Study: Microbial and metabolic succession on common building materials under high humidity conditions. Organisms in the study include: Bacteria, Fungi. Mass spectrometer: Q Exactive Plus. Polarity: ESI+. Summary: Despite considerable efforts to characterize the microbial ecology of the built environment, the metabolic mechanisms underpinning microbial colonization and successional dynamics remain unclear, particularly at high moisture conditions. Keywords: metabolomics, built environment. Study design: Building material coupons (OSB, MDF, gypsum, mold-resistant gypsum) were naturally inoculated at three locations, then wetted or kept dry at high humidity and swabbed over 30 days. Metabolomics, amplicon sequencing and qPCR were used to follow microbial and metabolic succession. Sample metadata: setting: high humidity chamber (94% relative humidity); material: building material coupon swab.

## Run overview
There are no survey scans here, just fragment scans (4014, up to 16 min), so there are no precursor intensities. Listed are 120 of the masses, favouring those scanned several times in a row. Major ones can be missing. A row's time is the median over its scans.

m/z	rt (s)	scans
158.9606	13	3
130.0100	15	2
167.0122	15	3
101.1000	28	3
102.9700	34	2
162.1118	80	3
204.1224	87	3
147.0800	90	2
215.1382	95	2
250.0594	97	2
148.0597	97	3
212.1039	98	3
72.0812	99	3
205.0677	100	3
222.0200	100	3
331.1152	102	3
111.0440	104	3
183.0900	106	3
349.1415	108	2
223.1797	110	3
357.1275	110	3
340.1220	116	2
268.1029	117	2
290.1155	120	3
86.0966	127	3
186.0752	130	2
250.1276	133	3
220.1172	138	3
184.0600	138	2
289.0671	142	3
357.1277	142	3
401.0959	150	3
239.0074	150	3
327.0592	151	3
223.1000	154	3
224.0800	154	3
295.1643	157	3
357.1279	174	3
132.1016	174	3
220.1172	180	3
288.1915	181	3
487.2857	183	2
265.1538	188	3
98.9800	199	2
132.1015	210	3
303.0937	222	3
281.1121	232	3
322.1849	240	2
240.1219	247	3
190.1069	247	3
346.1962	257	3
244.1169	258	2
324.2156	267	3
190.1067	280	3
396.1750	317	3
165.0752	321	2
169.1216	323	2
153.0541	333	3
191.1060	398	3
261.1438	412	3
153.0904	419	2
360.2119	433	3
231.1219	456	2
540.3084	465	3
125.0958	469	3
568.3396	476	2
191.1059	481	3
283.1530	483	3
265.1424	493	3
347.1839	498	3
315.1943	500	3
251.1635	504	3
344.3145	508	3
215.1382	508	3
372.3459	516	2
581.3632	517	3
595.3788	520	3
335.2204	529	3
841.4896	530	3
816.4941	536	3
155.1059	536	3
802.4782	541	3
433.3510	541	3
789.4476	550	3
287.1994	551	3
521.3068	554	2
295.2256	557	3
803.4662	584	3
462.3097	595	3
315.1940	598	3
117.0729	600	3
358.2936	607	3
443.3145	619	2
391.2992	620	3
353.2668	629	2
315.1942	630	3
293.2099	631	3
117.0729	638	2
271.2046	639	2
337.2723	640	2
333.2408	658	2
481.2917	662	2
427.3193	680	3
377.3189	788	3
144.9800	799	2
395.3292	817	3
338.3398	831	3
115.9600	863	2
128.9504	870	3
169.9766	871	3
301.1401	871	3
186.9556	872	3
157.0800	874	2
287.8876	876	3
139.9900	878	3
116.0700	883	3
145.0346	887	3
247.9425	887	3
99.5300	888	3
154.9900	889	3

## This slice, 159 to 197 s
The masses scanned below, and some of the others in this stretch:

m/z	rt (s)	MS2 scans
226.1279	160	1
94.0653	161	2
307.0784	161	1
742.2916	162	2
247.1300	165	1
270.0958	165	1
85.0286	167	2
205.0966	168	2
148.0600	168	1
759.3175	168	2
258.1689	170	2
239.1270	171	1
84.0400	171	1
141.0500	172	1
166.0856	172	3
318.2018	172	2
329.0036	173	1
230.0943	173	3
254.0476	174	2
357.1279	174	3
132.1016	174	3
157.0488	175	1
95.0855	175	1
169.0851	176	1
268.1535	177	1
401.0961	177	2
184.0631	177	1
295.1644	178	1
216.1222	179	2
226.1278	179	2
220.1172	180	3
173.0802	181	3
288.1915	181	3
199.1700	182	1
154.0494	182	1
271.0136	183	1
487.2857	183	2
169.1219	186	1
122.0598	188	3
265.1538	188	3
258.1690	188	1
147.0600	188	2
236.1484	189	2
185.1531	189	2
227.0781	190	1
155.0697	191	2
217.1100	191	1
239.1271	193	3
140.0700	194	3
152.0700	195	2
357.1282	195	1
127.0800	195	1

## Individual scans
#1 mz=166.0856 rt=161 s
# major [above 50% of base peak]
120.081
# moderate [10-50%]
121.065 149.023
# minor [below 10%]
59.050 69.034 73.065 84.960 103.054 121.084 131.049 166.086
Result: Ion formula C9H12NO2+; adduct and structure open. Estimated probability 1.00.
Peaks: 69.034 C4H5O+; 73.065 C4H9O+; 120.081 C8H10N+; 121.065 C8H9O+; 166.086 C9H12NO2+ (precursor)

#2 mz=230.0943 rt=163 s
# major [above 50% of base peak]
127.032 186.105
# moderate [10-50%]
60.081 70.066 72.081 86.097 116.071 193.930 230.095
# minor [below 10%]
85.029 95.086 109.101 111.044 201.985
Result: Ion formula C9H16N3O2S+; adduct and structure open. Estimated probability 1.00. Class: Carboxylic acids and derivatives.
Peaks: 60.081 C3H10N+; 70.066 C4H8N+; 72.081 C4H10N+; 85.029 C4H5O2+; 86.097 C5H12N+; 95.086 C7H11+; 109.101 C8H13+; 111.044 C6H7O2+; 116.071 C5H10NO2+; 127.032 C5H7N2S+; 186.105 C8H16N3S+; 230.095 C9H16N3O2S+ (precursor)

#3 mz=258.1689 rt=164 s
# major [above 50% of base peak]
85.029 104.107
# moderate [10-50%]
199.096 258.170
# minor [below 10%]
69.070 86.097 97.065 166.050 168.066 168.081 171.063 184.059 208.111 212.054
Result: Ion formula C13H24NO4+; adduct and structure open. Estimated probability 1.00. Class: Fatty Acyls.
Peaks: 85.029 C4H5O2+; 86.097 C5H12N+; 97.065 C6H9O+; 104.107 C5H14NO+; 199.096 C10H15O4+; 258.170 C13H24NO4+ (precursor)

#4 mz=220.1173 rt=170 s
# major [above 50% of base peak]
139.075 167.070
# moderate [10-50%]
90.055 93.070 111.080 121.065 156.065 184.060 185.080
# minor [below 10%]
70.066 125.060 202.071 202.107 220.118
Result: Ion C9H18NO5+, likely [M+NH4]+ of C9H14O5; structure open. Estimated probability 0.94.
Structure candidates for C9H14O5 [M+NH4]+, most likely first: 5-oxononanedioic acid, O=C(O)CCCC(=O)CCCC(=O)O: 0.06; 4-oxononanedioic acid, O=C(O)CCCCC(=O)CCC(=O)O: 0.05; not listed: 0.89
Peaks: 93.070 C7H9+; 111.080 C7H11O+; 121.065 C8H9O+; 125.060 C7H9O2+; 139.075 C8H11O2+; 156.065 C7H10NO3+; 167.070 C9H11O3+; 185.080 C9H13O4+; 202.107 C9H16NO4+; 220.118 C9H18NO5+ (precursor)

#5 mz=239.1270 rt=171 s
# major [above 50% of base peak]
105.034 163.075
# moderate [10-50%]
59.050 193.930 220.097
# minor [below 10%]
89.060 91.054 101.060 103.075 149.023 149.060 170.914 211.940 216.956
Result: Ion C13H19O4+, likely [M+H]+ of C13H18O4; structure open. Estimated probability 0.97.
Structure candidates for C13H18O4 [M+H]+, most likely first: 2-[2-(2-methoxyethoxy)ethoxy]-1-phenylethanone, COCCOCCOCC(=O)c1ccccc1: 0.14; 1-(2-hydroxypropoxy)propan-2-yl benzoate, CC(O)COCC(C)OC(=O)c1ccccc1: 0.09; not listed: 0.77
Peaks: 59.050 C3H7O+; 89.060 C4H9O2+; 91.054 C7H7+; 101.060 C5H9O2+; 103.075 C5H11O2+; 105.034 C7H5O+; 149.060 C9H9O2+; 163.075 C10H11O2+

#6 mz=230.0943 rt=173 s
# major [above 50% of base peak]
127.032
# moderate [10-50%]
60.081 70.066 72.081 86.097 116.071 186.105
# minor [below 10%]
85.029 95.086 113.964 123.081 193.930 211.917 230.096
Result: Ion formula C9H16N3O2S+; adduct and structure open. Estimated probability 1.00. Class: Carboxylic acids and derivatives.
Peaks: 60.081 C3H10N+; 70.066 C4H8N+; 72.081 C4H10N+; 85.029 C4H5O2+; 86.097 C5H12N+; 95.086 C7H11+; 113.964 C3NO2S+; 116.071 C5H10NO2+; 123.081 C8H11O+; 127.032 C5H7N2S+; 186.105 C8H16N3S+; 230.096 C9H16N3O2S+ (precursor)

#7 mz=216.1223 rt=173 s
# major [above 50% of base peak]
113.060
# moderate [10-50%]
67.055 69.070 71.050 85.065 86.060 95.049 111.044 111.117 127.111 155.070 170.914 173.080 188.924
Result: Ion formula C10H18NO4+; adduct and structure open. Estimated probability 1.00.
Peaks: 67.055 C5H7+; 69.070 C5H9+; 71.050 C4H7O+; 85.065 C5H9O+; 95.049 C6H7O+; 111.044 C6H7O2+; 111.117 C8H15+; 113.060 C6H9O2+; 127.111 C8H15O+; 155.070 C8H11O3+; 173.080 C8H13O4+

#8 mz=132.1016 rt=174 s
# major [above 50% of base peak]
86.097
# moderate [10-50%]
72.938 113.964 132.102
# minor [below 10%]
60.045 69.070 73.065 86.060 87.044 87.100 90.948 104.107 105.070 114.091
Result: Ion C6H14NO2+, likely [M+H]+ of C6H13NO2; structure open. Estimated probability 0.99. Class: Carboxylic acids and derivatives.
Structure candidates for C6H13NO2 [M+H]+, most likely first: Leucine, CC(C)CC(N)C(=O)O: 0.25; Isoleucine, CCC(C)C(N)C(=O)O: 0.11; Norleucine, CCCCC(N)C(=O)O: 0.03; not listed: 0.61
Peaks: 69.070 C5H9+; 86.097 C5H12N+; 87.044 C4H7O2+; 114.091 C6H12NO+; 132.102 C6H14NO2+ (precursor)

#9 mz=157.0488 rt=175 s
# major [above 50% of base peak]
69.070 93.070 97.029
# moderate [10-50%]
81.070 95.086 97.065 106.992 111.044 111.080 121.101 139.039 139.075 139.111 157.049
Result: Ion formula C7H9O4+; adduct and structure open. Estimated probability 0.98.
Peaks: 69.070 C5H9+; 97.029 C5H5O2+; 111.044 C6H7O2+; 139.039 C7H7O3+; 157.049 C7H9O4+ (precursor)

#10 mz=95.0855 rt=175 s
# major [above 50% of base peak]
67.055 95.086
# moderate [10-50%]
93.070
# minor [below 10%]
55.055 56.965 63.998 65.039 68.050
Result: Ion formula C7H11+; adduct and structure open. Estimated probability 1.00.
Peaks: 55.055 C4H7+; 65.039 C5H5+; 67.055 C5H7+; 95.086 C7H11+ (precursor)

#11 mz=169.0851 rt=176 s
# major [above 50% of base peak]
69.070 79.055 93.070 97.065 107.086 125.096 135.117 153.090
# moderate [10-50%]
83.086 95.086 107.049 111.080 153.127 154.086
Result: Ion C9H13O3+, likely [M+H]+ of C9H12O3; structure open. Estimated probability 0.73.
Peaks: 69.070 C5H9+; 79.055 C6H7+; 83.086 C6H11+; 93.070 C7H9+; 95.086 C7H11+; 97.065 C6H9O+; 107.049 C7H7O+; 107.086 C8H11+; 111.080 C7H11O+; 125.096 C8H13O+

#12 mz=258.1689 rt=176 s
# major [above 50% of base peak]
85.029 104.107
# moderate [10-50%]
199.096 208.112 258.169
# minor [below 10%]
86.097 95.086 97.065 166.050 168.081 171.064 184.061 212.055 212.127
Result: Level 3: CAR 6:1 | C13H23NO4 | [M+H]+.
Peaks: 85.029 C4H5O2+; 86.097 C5H12N+; 95.086 C7H11+; 97.065 C6H9O+; 104.107 C5H14NO+; 171.064 C8H11O4+; 199.096 C10H15O4+; 212.127 C11H18NO3+; 258.169 C13H24NO4+ (precursor)

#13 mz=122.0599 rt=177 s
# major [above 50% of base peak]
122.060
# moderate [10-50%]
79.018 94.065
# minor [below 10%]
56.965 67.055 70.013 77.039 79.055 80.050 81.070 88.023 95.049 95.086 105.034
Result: Ion formula C7H8NO+; adduct and structure open. Estimated probability 1.00.
Structure candidates, most likely first: Benzamide, NC(=O)c1ccccc1 as [M+H]+: 0.17; Gabaculine, NC1C=CC=C(C(=O)O)C1 as [M+H-H2O]+: 0.07; NC=C1C=CC=CC1=O as [M+H]+: 0.03; 6-aminocyclohexa-1,3-diene-1-carboxylic acid, NC1CC=CC=C1C(=O)O as [M+H-H2O]+: 0.03; not listed: 0.70
Peaks: 67.055 C5H7+; 77.039 C6H5+; 79.018 C5H3O+; 79.055 C6H7+; 80.050 C5H6N+; 94.065 C6H8N+; 95.049 C6H7O+; 105.034 C7H5O+; 122.060 C7H8NO+ (precursor)

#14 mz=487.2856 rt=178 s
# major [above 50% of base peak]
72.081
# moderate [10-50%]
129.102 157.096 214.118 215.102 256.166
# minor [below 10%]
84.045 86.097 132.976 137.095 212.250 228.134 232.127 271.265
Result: Tentative composition C21H39N6O7+. Estimated probability 0.65.
Peaks: 72.081 C4H10N+; 84.045 C4H6NO+; 86.097 C5H12N+; 129.102 C6H13N2O+; 132.976 C3HO6+; 137.095 C9H13O+; 157.096 C7H13N2O2+; 214.118 C9H16N3O3+; 215.102 C9H15N2O4+; 228.134 C10H18N3O3+; 256.166 C12H22N3O3+

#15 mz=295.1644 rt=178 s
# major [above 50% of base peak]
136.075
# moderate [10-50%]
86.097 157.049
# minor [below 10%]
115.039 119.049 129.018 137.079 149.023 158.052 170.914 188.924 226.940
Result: Tentative composition C15H23N2O4+. Estimated probability 0.57.
Structure candidates for C15H22N2O4 [M+H]+, most likely first: H-Tyr-Ile-OH, CCC(C)C(NC(=O)C(N)Cc1ccc(O)cc1)C(=O)O: 0.10; H-Tyr-Leu-OH, CC(C)CC(NC(=O)C(N)Cc1ccc(O)cc1)C(=O)O: 0.09; not listed: 0.81
Peaks: 86.097 C5H12N+; 115.039 C5H7O3+; 129.018 C5H5O4+; 136.075 C8H10NO+; 149.023 C8H5O3+; 157.049 C7H9O4+

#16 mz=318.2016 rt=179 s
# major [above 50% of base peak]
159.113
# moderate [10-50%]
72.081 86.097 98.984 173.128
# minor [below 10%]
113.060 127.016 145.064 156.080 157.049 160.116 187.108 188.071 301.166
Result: Ion C14H28N3O5+, likely [M+H]+ of C14H27N3O5; structure open. A better scan would help confirm this. Estimated probability 0.80.
Peaks: 72.081 C4H10N+; 86.097 C5H12N+; 113.060 C6H9O2+; 145.064 C10H9O+; 156.080 C11H10N+; 157.049 C7H9O4+; 159.113 C7H15N2O2+; 173.128 C8H17N2O2+; 187.108 C8H15N2O3+

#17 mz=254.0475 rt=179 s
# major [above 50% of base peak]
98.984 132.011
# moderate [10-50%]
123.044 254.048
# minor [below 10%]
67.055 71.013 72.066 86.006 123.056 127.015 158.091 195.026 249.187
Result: By mass alone: 123.044 C7H7O2+, 71.013 C3H3O2+, 67.055 C5H7+.

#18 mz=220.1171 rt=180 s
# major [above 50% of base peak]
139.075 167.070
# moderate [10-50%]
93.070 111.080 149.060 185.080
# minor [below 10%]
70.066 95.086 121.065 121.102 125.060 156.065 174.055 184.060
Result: Ion C9H18NO5+, likely [M+NH4]+ of C9H14O5; structure open. Estimated probability 0.96.
Structure candidates for C9H14O5 [M+NH4]+, most likely first: 5-oxononanedioic acid, O=C(O)CCCC(=O)CCCC(=O)O: 0.06; 4-oxononanedioic acid, O=C(O)CCCCC(=O)CCC(=O)O: 0.05; not listed: 0.89
Peaks: 93.070 C7H9+; 111.080 C7H11O+; 121.065 C8H9O+; 125.060 C7H9O2+; 139.075 C8H11O2+; 149.060 C9H9O2+; 156.065 C7H10NO3+; 167.070 C9H11O3+; 185.080 C9H13O4+

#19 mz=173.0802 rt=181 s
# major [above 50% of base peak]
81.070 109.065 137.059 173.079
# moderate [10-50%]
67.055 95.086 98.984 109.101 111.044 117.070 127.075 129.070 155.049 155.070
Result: Ion formula C8H13O4+; adduct and structure open. Estimated probability 0.99.
Peaks: 67.055 C5H7+; 81.070 C6H9+; 95.086 C7H11+; 109.065 C7H9O+; 111.044 C6H7O2+; 127.075 C7H11O2+; 137.059 C8H9O2+; 155.070 C8H11O3+; 173.079 C8H13O4+ (precursor)

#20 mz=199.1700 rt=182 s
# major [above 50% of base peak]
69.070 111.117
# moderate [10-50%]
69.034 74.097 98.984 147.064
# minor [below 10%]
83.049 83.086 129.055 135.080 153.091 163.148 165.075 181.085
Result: Ion formula C12H23O2+; adduct and structure open. Estimated probability 0.91.
Peaks: 69.034 C4H5O+; 69.070 C5H9+; 83.049 C5H7O+; 83.086 C6H11+; 111.117 C8H15+; 163.148 C12H19+

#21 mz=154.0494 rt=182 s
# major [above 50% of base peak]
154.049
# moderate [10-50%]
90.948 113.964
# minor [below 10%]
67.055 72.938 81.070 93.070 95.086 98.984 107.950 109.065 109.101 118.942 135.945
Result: Tentative composition C7H8NO3+.

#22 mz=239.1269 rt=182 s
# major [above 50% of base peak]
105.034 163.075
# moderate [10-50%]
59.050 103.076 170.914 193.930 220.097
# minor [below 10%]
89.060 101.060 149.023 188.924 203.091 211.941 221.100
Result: Ion C13H19O4+, likely [M+H]+ of C13H18O4; structure open. Estimated probability 0.95.
Structure candidates for C13H18O4 [M+H]+, most likely first: 2-[2-(2-methoxyethoxy)ethoxy]-1-phenylethanone, COCCOCCOCC(=O)c1ccccc1: 0.14; 1-(2-hydroxypropoxy)propan-2-yl benzoate, CC(O)COCC(C)OC(=O)c1ccccc1: 0.09; not listed: 0.77
Peaks: 59.050 C3H7O+; 89.060 C4H9O2+; 101.060 C5H9O2+; 103.076 C5H11O2+; 105.034 C7H5O+; 163.075 C10H11O2+

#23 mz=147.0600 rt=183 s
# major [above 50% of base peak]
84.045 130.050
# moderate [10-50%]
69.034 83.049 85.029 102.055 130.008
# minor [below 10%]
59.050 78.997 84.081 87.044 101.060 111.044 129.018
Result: By mass alone: 84.081 C5H10N+, 84.045 C4H6NO+, 83.049 C5H7O+, 69.034 C4H5O+, 59.050 C3H7O+. Commonly read as 84.045 (glutamate or glutamine fragment), though other structures fit.

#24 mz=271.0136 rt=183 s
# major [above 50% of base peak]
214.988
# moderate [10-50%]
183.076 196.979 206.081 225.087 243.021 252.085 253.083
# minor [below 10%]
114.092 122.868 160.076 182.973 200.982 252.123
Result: No annotation.

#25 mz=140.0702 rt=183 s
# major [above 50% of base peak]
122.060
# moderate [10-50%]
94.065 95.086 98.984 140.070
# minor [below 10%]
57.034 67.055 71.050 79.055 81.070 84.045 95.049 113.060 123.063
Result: Ion C7H10NO2+, likely [M+H]+ of C7H9NO2; structure open. Estimated probability 0.86.
Peaks: 67.055 C5H7+; 79.055 C6H7+; 81.070 C6H9+; 84.045 C4H6NO+; 94.065 C6H8N+; 95.049 C6H7O+; 122.060 C7H8NO+; 140.070 C7H10NO2+ (precursor)

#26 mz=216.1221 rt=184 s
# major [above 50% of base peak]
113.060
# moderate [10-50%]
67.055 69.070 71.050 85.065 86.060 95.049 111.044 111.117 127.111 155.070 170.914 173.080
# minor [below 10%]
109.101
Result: Ion formula C10H18NO4+; adduct and structure open. Estimated probability 1.00.
Peaks: 67.055 C5H7+; 69.070 C5H9+; 71.050 C4H7O+; 85.065 C5H9O+; 95.049 C6H7O+; 109.101 C8H13+; 111.044 C6H7O2+; 111.117 C8H15+; 113.060 C6H9O2+; 127.111 C8H15O+; 155.070 C8H11O3+; 173.080 C8H13O4+

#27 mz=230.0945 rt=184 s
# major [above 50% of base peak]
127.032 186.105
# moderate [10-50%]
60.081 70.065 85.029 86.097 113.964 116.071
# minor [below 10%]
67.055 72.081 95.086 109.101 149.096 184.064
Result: Ion formula C9H16N3O2S+; adduct and structure open. Estimated probability 1.00. Class: Carboxylic acids and derivatives.
Peaks: 60.081 C3H10N+; 67.055 C5H7+; 70.065 C4H8N+; 72.081 C4H10N+; 85.029 C4H5O2+; 86.097 C5H12N+; 95.086 C7H11+; 109.101 C8H13+; 113.964 C3NO2S+; 116.071 C5H10NO2+; 127.032 C5H7N2S+; 186.105 C8H16N3S+

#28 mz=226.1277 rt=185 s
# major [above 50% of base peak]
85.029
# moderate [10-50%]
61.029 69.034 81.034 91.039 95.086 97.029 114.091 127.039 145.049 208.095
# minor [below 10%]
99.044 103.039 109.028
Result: Ion formula C8H20NO6+; adduct and structure open. Estimated probability 1.00. Class: Organooxygen compounds.
Peaks: 61.029 C2H5O2+; 69.034 C4H5O+; 81.034 C5H5O+; 85.029 C4H5O2+; 91.039 C3H7O3+; 95.086 C7H11+; 97.029 C5H5O2+; 99.044 C5H7O2+; 103.039 C4H7O3+; 109.028 C6H5O2+; 127.039 C6H7O3+; 145.049 C6H9O4+

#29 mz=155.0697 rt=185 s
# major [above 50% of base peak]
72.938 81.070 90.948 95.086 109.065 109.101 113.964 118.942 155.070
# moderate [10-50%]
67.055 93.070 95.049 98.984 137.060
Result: Ion formula C8H11O3+; adduct and structure open. A better scan would help confirm this.

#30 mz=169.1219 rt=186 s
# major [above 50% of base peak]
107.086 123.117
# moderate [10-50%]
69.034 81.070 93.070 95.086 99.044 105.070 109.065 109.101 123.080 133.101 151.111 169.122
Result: Ion formula C10H17O2+; adduct and structure open. Estimated probability 1.00.
Peaks: 69.034 C4H5O+; 81.070 C6H9+; 93.070 C7H9+; 95.086 C7H11+; 99.044 C5H7O2+; 105.070 C8H9+; 107.086 C8H11+; 109.065 C7H9O+; 109.101 C8H13+; 123.080 C8H11O+; 123.117 C9H15+; 133.101 C10H13+; 151.111 C10H15O+; 169.122 C10H17O2+ (precursor)

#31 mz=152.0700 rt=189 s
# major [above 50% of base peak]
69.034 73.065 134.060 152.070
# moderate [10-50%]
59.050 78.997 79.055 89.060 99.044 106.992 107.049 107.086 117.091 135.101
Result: Ion formula C8H10NO2+; adduct and structure open. Estimated probability 1.00.
Peaks: 59.050 C3H7O+; 69.034 C4H5O+; 79.055 C6H7+; 99.044 C5H7O2+; 107.049 C7H7O+; 134.060 C8H8NO+; 152.070 C8H10NO2+ (precursor)

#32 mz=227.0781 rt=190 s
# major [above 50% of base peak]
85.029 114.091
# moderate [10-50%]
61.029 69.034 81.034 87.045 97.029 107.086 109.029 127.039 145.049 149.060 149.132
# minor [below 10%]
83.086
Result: By mass alone: 114.091 C6H12NO+, 109.029 C6H5O2+, 107.086 C8H11+, 97.029 C5H5O2+, 87.045 C4H7O2+, 85.029 C4H5O2+, 81.034 C5H5O+, 69.034 C4H5O+, 61.029 C2H5O2+. Tentative formulas, best first: C6H16N2O5P+ 0.27.

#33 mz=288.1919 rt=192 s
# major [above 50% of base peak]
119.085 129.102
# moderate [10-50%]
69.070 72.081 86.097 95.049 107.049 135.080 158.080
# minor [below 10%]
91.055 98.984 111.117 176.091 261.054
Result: Tentative composition C13H26N3O4+. Estimated probability 0.73.
Peaks: 69.070 C5H9+; 72.081 C4H10N+; 86.097 C5H12N+; 91.055 C7H7+; 95.049 C6H7O+; 107.049 C7H7O+; 111.117 C8H15+; 119.085 C9H11+; 129.102 C6H13N2O+; 135.080 C9H11O+; 158.080 C7H12NO3+; 176.091 C7H14NO4+

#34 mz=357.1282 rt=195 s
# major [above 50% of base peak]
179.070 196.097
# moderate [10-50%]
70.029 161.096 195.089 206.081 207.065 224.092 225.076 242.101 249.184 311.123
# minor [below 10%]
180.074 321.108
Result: Tentative composition C15H21N2O8+. Estimated probability 0.83.
Peaks: 70.029 C3H4NO+; 161.096 C11H13O+; 179.070 C10H11O3+; 195.089 C10H13NO3+•; 196.097 C10H14NO3+; 206.081 C11H12NO3+; 207.065 C11H11O4+; 224.092 C11H14NO4+; 225.076 C11H13O5+; 242.101 C11H16NO5+; 311.123 C14H19N2O6+; 321.108 C15H17N2O6+

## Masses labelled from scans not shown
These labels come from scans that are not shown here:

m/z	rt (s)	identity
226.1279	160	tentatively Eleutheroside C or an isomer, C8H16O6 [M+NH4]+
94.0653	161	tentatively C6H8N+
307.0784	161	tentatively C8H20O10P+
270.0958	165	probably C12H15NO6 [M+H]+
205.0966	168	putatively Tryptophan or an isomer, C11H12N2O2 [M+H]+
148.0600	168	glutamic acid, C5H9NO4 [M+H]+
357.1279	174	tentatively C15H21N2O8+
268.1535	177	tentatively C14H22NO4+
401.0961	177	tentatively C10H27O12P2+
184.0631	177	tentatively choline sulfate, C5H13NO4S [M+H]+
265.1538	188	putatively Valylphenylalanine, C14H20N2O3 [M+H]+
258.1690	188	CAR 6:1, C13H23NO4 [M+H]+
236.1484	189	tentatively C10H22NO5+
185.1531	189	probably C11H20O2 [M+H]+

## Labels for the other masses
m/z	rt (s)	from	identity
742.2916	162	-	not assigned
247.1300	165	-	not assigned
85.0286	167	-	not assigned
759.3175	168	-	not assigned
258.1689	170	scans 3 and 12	CAR 6:1, C13H23NO4 [M+H]+
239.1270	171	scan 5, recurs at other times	probably C13H18O4 [M+H]+ (perhaps background, or a peak's tail)
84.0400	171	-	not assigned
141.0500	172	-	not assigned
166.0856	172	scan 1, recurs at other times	C9H12NO2+ (perhaps background, or a peak's tail)
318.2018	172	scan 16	probably C14H27N3O5 [M+H]+
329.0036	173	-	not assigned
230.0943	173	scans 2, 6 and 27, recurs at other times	C9H16N3O2S+ (perhaps background, or a peak's tail)
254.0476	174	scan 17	not assigned
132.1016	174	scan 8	probably C6H13NO2 [M+H]+
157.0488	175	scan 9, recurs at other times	C7H9O4+ (perhaps background, or a peak's tail)
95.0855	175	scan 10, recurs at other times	C7H11+ (perhaps background, or a peak's tail)
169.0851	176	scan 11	probably C9H12O3 [M+H]+
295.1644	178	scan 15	tentatively C15H23N2O4+
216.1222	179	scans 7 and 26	C10H18NO4+
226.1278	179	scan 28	C8H20NO6+
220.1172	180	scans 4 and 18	probably C9H14O5 [M+NH4]+
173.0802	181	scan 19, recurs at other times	C8H13O4+ (perhaps background, or a peak's tail)
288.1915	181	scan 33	tentatively C13H26N3O4+
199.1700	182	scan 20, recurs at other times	C12H23O2+ (perhaps background, or a peak's tail)
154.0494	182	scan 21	tentatively C7H8NO3+
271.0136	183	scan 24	not assigned
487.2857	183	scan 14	tentatively C21H39N6O7+
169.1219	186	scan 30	C10H17O2+
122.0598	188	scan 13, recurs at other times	C7H8NO+ (perhaps background, or a peak's tail)
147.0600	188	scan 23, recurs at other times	not assigned (perhaps background, or a peak's tail)
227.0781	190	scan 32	not assigned
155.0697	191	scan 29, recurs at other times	probably C8H11O3+ (perhaps background, or a peak's tail)
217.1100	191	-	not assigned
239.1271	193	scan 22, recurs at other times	probably C13H18O4 [M+H]+ (perhaps background, or a peak's tail)
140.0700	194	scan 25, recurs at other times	probably C7H9NO2 [M+H]+ (perhaps background, or a peak's tail)
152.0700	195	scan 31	C8H10NO2+
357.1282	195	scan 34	tentatively C15H21N2O8+
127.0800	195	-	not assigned